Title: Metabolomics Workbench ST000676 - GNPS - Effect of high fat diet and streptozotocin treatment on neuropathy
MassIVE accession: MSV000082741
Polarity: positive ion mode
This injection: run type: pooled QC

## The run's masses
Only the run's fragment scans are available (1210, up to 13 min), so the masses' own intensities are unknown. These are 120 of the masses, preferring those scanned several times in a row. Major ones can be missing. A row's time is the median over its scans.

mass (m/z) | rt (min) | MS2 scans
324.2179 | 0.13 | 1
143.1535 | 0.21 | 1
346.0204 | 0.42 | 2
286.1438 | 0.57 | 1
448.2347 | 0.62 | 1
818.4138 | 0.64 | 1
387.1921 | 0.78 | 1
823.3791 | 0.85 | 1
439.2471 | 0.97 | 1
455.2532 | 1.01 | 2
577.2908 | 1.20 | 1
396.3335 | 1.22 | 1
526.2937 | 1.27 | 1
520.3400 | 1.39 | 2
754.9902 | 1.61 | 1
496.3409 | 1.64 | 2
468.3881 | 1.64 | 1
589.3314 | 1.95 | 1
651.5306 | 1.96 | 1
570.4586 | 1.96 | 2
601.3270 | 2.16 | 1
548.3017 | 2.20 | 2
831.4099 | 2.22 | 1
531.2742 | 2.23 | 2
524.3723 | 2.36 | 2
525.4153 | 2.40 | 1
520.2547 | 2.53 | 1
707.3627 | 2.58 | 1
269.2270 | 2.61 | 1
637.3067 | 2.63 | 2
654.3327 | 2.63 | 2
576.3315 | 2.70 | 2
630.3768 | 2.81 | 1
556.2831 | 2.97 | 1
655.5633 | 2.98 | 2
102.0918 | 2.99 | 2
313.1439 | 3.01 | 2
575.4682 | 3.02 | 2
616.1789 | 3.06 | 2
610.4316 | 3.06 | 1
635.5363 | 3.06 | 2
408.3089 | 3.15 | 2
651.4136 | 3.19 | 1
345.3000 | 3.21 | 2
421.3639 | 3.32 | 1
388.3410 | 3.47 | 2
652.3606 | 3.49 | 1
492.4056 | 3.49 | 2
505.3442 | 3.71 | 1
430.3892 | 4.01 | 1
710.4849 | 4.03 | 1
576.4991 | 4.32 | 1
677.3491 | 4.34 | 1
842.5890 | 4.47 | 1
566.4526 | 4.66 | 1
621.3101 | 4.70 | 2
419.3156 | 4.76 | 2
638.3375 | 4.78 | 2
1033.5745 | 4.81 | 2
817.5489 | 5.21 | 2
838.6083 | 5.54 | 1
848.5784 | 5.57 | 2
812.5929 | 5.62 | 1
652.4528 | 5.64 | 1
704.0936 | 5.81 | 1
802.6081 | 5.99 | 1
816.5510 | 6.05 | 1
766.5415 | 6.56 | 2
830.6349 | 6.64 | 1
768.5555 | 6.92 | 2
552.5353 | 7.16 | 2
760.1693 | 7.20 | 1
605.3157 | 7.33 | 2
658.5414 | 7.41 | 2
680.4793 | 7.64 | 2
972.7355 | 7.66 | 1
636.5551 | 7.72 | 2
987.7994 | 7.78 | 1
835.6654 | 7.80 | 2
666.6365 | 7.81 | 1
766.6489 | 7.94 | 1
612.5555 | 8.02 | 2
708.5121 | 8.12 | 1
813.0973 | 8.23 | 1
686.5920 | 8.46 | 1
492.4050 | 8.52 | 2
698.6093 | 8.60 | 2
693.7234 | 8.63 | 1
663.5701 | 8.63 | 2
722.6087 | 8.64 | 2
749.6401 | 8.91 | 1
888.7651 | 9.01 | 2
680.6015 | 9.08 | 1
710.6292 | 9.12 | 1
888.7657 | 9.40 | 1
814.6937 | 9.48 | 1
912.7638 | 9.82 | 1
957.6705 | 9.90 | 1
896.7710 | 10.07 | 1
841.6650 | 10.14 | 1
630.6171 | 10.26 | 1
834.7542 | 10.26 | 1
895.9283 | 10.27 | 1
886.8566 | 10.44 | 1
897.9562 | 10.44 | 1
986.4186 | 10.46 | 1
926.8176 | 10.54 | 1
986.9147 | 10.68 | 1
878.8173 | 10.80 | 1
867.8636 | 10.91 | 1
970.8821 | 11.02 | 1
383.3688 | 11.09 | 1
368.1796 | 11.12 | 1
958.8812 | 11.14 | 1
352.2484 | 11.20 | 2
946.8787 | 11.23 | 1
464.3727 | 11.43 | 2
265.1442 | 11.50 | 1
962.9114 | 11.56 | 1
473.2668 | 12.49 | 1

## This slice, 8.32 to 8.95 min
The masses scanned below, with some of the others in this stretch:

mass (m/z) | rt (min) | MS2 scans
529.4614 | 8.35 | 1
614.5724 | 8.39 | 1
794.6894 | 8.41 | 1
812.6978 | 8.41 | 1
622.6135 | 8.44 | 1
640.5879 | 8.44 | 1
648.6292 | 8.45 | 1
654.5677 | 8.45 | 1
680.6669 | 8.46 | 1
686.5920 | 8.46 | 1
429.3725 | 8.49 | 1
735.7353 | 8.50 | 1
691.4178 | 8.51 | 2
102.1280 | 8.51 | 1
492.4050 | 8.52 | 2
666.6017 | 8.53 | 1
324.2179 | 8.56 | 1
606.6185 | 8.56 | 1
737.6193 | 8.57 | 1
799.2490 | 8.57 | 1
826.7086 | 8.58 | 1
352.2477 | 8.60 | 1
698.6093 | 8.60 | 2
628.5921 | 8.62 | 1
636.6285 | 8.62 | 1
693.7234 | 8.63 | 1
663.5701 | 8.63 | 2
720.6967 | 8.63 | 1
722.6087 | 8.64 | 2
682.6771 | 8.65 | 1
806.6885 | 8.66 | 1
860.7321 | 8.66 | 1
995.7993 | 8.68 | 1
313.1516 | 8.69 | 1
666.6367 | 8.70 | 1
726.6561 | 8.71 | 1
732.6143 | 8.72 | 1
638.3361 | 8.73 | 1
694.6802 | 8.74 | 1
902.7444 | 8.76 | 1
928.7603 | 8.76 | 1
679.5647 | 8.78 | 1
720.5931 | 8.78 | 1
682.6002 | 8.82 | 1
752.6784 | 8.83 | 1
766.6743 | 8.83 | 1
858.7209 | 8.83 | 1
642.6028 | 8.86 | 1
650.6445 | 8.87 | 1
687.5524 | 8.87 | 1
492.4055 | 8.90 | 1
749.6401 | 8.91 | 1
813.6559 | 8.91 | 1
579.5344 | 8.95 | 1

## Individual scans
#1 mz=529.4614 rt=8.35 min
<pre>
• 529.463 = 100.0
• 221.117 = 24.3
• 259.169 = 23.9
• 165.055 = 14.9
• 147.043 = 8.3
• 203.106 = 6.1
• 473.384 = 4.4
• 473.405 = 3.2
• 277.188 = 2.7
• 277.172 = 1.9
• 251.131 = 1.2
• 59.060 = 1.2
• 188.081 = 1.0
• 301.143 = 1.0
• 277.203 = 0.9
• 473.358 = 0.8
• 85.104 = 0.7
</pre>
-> [M+H]+ of C35H60O3; a weak lead is CCCCCCCCCCCCCCCCCCOC(=O)C=Cc1cc(C(C)(C)C)c(O)c(C(C)(C)C)c1 or something close to it. This scan alone may not settle the call.

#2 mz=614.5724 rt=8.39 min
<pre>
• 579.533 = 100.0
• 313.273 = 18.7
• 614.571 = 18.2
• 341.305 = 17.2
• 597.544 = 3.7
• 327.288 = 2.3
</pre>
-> Losses from the precursor: H2O + NH3 to 579.533. Fragments: 579.533 C37H71O4+, 313.273 C19H37O3+. Ion C37H76NO5+, likely [M+NH4]+ of C37H72O5; structure open.

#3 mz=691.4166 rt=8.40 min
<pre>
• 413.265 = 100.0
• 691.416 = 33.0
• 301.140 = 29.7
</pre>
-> Composition C40H60NaO8+; not identified further. This scan alone may not settle the call.

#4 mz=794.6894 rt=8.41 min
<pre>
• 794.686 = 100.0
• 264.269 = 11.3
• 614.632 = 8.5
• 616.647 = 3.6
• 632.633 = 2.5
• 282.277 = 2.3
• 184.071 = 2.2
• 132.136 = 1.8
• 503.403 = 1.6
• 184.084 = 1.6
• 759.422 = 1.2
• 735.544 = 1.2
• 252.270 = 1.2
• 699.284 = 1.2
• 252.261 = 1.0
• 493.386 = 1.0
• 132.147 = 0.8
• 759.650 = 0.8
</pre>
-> Losses from the precursor: C6H10O5 to 632.633. Composition C48H92NO7+; not identified further. This scan alone may not settle the call.

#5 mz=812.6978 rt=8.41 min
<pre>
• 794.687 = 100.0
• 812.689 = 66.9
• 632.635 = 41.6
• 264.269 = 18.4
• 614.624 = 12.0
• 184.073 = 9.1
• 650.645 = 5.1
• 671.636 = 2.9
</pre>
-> Losses: H2O (water) to 794.687, C6H12O6 (a hexose) to 632.635. Characteristic ions: 264.269 d18:1 sphingoid base. [M+H]+ of C48H93NO8. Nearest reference: HexCer 18:1;O2/24:0; the fit is partial.

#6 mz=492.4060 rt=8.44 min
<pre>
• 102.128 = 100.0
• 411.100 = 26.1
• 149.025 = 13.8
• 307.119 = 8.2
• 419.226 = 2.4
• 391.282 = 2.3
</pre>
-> Best ion formula, uncertain: C30H54NO4+.

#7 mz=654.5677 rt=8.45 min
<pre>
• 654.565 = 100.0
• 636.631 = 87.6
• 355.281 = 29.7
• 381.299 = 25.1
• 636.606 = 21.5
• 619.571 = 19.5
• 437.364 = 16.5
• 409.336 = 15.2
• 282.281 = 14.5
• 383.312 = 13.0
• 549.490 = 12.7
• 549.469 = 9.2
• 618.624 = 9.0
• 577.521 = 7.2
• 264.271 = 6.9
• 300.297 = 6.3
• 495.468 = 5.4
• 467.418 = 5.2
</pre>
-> Composition C39H76NO6+; not identified further. This scan alone may not settle the call.

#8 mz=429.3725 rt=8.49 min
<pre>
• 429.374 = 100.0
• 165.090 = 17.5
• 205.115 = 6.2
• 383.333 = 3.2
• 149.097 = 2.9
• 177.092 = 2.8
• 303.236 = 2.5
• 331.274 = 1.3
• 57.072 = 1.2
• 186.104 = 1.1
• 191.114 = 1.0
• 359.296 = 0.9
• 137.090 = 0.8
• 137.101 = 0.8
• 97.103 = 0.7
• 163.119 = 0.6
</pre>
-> Composition C29H49O2+; not identified further.

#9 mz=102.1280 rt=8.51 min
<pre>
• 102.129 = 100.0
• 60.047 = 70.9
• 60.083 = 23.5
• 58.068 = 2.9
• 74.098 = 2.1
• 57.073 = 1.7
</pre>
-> Best ion formula, uncertain: C6H16N+.

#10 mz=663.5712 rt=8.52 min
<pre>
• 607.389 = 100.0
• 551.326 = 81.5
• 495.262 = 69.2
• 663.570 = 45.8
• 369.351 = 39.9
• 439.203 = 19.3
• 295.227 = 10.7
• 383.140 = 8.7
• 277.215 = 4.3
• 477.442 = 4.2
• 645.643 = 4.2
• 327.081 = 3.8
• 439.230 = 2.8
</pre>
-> Peaks explained: 369.351 C27H45+, 295.227 C18H31O3+. Ion C45H75O3+, likely [M+H]+ of C45H74O3; structure open.

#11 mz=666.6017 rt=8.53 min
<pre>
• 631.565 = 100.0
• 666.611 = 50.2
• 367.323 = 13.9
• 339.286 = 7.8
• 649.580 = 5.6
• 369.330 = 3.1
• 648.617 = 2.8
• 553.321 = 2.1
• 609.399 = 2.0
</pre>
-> Losses from the precursor: H2O + NH3 to 631.565. Formula candidates: C41H80NO5+ 0.56. The first would be C41H76O5 as [M+NH4]+. Under C41H80NO5+: fragment formulas: 649.580 C41H77O5+, 631.565 C41H75O4+, 367.323 C23H43O3+.

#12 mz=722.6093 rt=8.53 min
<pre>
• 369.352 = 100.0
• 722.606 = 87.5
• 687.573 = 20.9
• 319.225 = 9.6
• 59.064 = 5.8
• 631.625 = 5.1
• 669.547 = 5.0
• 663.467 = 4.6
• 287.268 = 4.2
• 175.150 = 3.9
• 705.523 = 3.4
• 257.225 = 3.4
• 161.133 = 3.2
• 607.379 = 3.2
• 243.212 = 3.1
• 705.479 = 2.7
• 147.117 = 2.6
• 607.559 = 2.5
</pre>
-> Losses from the precursor: H2O + NH3 to 687.573. Fragments: 687.573 C47H75O3+, 369.352 C27H45+, 319.225 C20H31O3+. Probably CE 20:4;O2, C47H76O4, as [M+NH4]+.

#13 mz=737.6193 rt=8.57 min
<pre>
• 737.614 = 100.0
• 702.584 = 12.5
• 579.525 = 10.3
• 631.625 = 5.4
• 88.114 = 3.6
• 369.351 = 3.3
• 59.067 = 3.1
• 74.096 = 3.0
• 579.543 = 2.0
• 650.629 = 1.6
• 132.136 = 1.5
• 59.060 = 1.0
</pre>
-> Losses from the precursor: H2O + NH3 to 702.584. Low-mass fragments fit 74.096 C4H12N+, 59.060 C2H7N2+.

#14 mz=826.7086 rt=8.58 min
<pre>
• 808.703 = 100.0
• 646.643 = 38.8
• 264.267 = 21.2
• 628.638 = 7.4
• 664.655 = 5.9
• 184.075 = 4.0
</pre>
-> Ion C49H96NO8+, likely [M+H]+ of C49H95NO8; structure open. Likely class: Sphingolipids.

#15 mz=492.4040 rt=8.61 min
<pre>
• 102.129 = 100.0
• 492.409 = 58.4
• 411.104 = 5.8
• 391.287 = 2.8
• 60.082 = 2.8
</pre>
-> Best ion formula, uncertain: C30H54NO4+.

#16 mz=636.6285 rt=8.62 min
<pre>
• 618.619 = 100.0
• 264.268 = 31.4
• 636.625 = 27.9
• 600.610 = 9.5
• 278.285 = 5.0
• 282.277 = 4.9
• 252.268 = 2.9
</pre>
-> Assigned product ions: 618.619 C41H80NO2+, 264.268 C18H34N+. Level 3: Cer 18:1;O2/23:0 | C41H81NO3 | [M+H]+.

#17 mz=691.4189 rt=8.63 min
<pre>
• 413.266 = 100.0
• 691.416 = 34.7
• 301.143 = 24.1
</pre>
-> Best ion formula, uncertain: C40H60NaO8+. This scan alone may not settle the call.

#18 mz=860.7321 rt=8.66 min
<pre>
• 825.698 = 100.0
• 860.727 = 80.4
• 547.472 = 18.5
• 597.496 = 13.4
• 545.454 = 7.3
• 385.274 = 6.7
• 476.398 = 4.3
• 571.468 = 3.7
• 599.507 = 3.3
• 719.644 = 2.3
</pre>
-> Losses from the precursor: H2O + NH3 to 825.698. Assigned product ions: 825.698 C53H93O6+, 547.472 C35H63O4+, 545.454 C35H61O4+, 385.274 C25H37O3+. Ion C53H98NO7+, likely [M+NH4]+ of C53H94O7; structure open.

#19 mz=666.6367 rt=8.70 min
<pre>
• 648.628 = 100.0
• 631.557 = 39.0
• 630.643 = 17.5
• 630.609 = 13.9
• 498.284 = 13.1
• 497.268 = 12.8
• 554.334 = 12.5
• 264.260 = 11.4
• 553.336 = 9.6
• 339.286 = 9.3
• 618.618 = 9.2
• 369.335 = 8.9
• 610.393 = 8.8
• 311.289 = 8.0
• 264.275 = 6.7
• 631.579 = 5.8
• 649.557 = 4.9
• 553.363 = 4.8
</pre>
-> Losses from the precursor: H2O to 648.628. Assigned ions: 648.628 C42H82NO3+, 618.618 C41H80NO2+, 369.335 C23H45O3+. Tentatively the lipid Cer 42:1;O3 (C42H83NO4, [M+H]+).

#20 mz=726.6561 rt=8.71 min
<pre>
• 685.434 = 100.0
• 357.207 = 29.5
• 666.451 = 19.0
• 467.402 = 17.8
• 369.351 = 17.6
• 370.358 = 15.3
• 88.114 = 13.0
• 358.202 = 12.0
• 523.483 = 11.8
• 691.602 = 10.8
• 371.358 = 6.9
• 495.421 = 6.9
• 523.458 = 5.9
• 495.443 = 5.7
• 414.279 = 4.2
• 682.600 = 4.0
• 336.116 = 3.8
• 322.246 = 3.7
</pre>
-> Best ion formula, uncertain: C44H88NO6+. This scan alone may not settle the call.

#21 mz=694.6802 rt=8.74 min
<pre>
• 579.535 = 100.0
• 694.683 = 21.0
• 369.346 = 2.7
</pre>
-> Likely inorganic or metal-containing ion.

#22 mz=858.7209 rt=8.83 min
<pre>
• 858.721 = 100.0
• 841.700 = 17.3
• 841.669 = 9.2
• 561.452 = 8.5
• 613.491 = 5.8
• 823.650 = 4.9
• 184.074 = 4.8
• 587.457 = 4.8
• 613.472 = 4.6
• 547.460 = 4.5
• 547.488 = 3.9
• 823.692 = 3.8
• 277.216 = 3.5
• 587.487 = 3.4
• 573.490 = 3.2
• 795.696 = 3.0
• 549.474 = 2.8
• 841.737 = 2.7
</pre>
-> Best ion formula, uncertain: C51H97NNaO7+. This ion alone may not settle the call.

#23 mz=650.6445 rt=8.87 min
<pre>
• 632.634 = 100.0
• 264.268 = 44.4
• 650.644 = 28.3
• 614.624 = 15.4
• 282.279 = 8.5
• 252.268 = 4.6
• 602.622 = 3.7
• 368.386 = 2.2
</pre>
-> Assigned ions: 632.634 C42H82NO2+, 614.624 C42H80NO+, 264.268 C18H34N+. Level 3: Cer 18:1;O2/24:0 | C42H83NO3 | [M+H]+.

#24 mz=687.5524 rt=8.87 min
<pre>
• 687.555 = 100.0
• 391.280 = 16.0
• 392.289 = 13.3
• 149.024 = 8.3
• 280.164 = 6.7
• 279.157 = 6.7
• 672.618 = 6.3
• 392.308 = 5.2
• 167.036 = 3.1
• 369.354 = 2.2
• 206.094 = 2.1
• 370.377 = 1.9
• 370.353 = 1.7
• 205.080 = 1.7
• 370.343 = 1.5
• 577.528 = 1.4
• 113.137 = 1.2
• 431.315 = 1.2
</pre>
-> Best ion formula, uncertain: C41H76NaO6+.

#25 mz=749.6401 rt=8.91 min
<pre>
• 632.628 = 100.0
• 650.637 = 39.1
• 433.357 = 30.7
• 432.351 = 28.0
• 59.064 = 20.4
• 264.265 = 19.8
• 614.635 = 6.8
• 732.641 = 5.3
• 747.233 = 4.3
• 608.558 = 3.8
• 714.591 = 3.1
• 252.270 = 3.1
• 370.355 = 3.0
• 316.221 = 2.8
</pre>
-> Best ion formula, uncertain: C45H85N2O6+. This ion alone may not settle the call.

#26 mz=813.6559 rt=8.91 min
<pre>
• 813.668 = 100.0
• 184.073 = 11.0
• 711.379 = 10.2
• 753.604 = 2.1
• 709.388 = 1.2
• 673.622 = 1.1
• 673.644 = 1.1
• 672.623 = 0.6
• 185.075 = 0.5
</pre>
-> Best ion formula, uncertain: C47H91NO7P+. The selected precursor is its M+1 isotope peak.

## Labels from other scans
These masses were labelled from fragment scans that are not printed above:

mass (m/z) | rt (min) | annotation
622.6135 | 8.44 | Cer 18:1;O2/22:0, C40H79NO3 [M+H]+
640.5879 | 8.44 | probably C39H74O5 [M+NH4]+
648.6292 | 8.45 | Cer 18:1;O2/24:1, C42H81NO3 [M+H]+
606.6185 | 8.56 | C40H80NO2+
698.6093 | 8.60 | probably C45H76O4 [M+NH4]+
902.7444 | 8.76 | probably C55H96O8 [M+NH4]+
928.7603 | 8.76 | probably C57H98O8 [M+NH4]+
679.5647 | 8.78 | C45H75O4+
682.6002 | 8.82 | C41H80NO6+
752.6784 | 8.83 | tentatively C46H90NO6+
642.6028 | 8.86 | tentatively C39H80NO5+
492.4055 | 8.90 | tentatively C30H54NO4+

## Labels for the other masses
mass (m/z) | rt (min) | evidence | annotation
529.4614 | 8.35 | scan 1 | tentatively CCCCCCCCCCCCCCCCCCOC(=O)C=Cc1cc(C(C)(C)C)c(O)c(C(C)(C)C)c1 or an isomer, C35H60O3 [M+H]+, usually a lab contaminant
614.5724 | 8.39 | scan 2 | probably C37H72O5 [M+NH4]+
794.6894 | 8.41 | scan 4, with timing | probably [M+H-H2O]+ of the molecule that gives 812.6978 (tentatively HexCer 18:1;O2/24:0 or an isomer)
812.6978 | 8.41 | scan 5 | tentatively HexCer 18:1;O2/24:0 or an isomer, C48H93NO8 [M+H]+
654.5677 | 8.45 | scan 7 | probably C39H76NO6+
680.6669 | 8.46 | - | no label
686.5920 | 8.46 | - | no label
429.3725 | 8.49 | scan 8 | probably C29H49O2+
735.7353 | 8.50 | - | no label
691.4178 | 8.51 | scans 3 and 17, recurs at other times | probably C40H60NaO8+ (perhaps background, or a peak's tail)
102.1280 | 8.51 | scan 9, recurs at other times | tentatively C6H16N+ (perhaps background, or a peak's tail)
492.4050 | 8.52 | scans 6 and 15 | tentatively C30H54NO4+
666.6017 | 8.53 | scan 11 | no label
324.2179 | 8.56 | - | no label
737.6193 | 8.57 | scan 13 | no label
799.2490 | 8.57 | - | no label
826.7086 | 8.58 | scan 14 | probably C49H95NO8 [M+H]+
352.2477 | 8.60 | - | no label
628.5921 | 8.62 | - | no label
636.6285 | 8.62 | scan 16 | Cer 18:1;O2/23:0, C41H81NO3 [M+H]+
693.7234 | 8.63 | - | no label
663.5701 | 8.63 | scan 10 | probably C45H74O3 [M+H]+
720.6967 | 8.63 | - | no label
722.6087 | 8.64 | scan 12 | likely CE 20:4;O2, C47H76O4 [M+NH4]+
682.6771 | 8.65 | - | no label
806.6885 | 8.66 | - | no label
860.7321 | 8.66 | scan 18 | probably C53H94O7 [M+NH4]+
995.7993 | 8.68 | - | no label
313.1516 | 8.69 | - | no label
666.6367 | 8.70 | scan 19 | tentatively Cer 42:1;O3, C42H83NO4 [M+H]+
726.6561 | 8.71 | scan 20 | tentatively C44H88NO6+
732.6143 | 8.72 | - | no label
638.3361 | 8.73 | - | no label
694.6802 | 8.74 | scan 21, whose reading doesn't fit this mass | no label
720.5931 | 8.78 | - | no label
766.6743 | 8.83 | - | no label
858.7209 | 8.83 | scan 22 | tentatively C51H97NNaO7+
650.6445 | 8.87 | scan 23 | Cer 18:1;O2/24:0, C42H83NO3 [M+H]+
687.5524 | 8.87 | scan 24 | tentatively C41H76NaO6+
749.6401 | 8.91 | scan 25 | tentatively C45H85N2O6+
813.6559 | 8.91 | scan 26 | perhaps an isotope peak of C47H91NO7P+
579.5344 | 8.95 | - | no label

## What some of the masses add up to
- At 8.41 min, 2 masses probably come from one molecule, tentatively HexCer 18:1;O2/24:0 or an isomer (C48H93NO8): 812.6978 [M+H]+ and 794.6894 [M+H-H2O]+.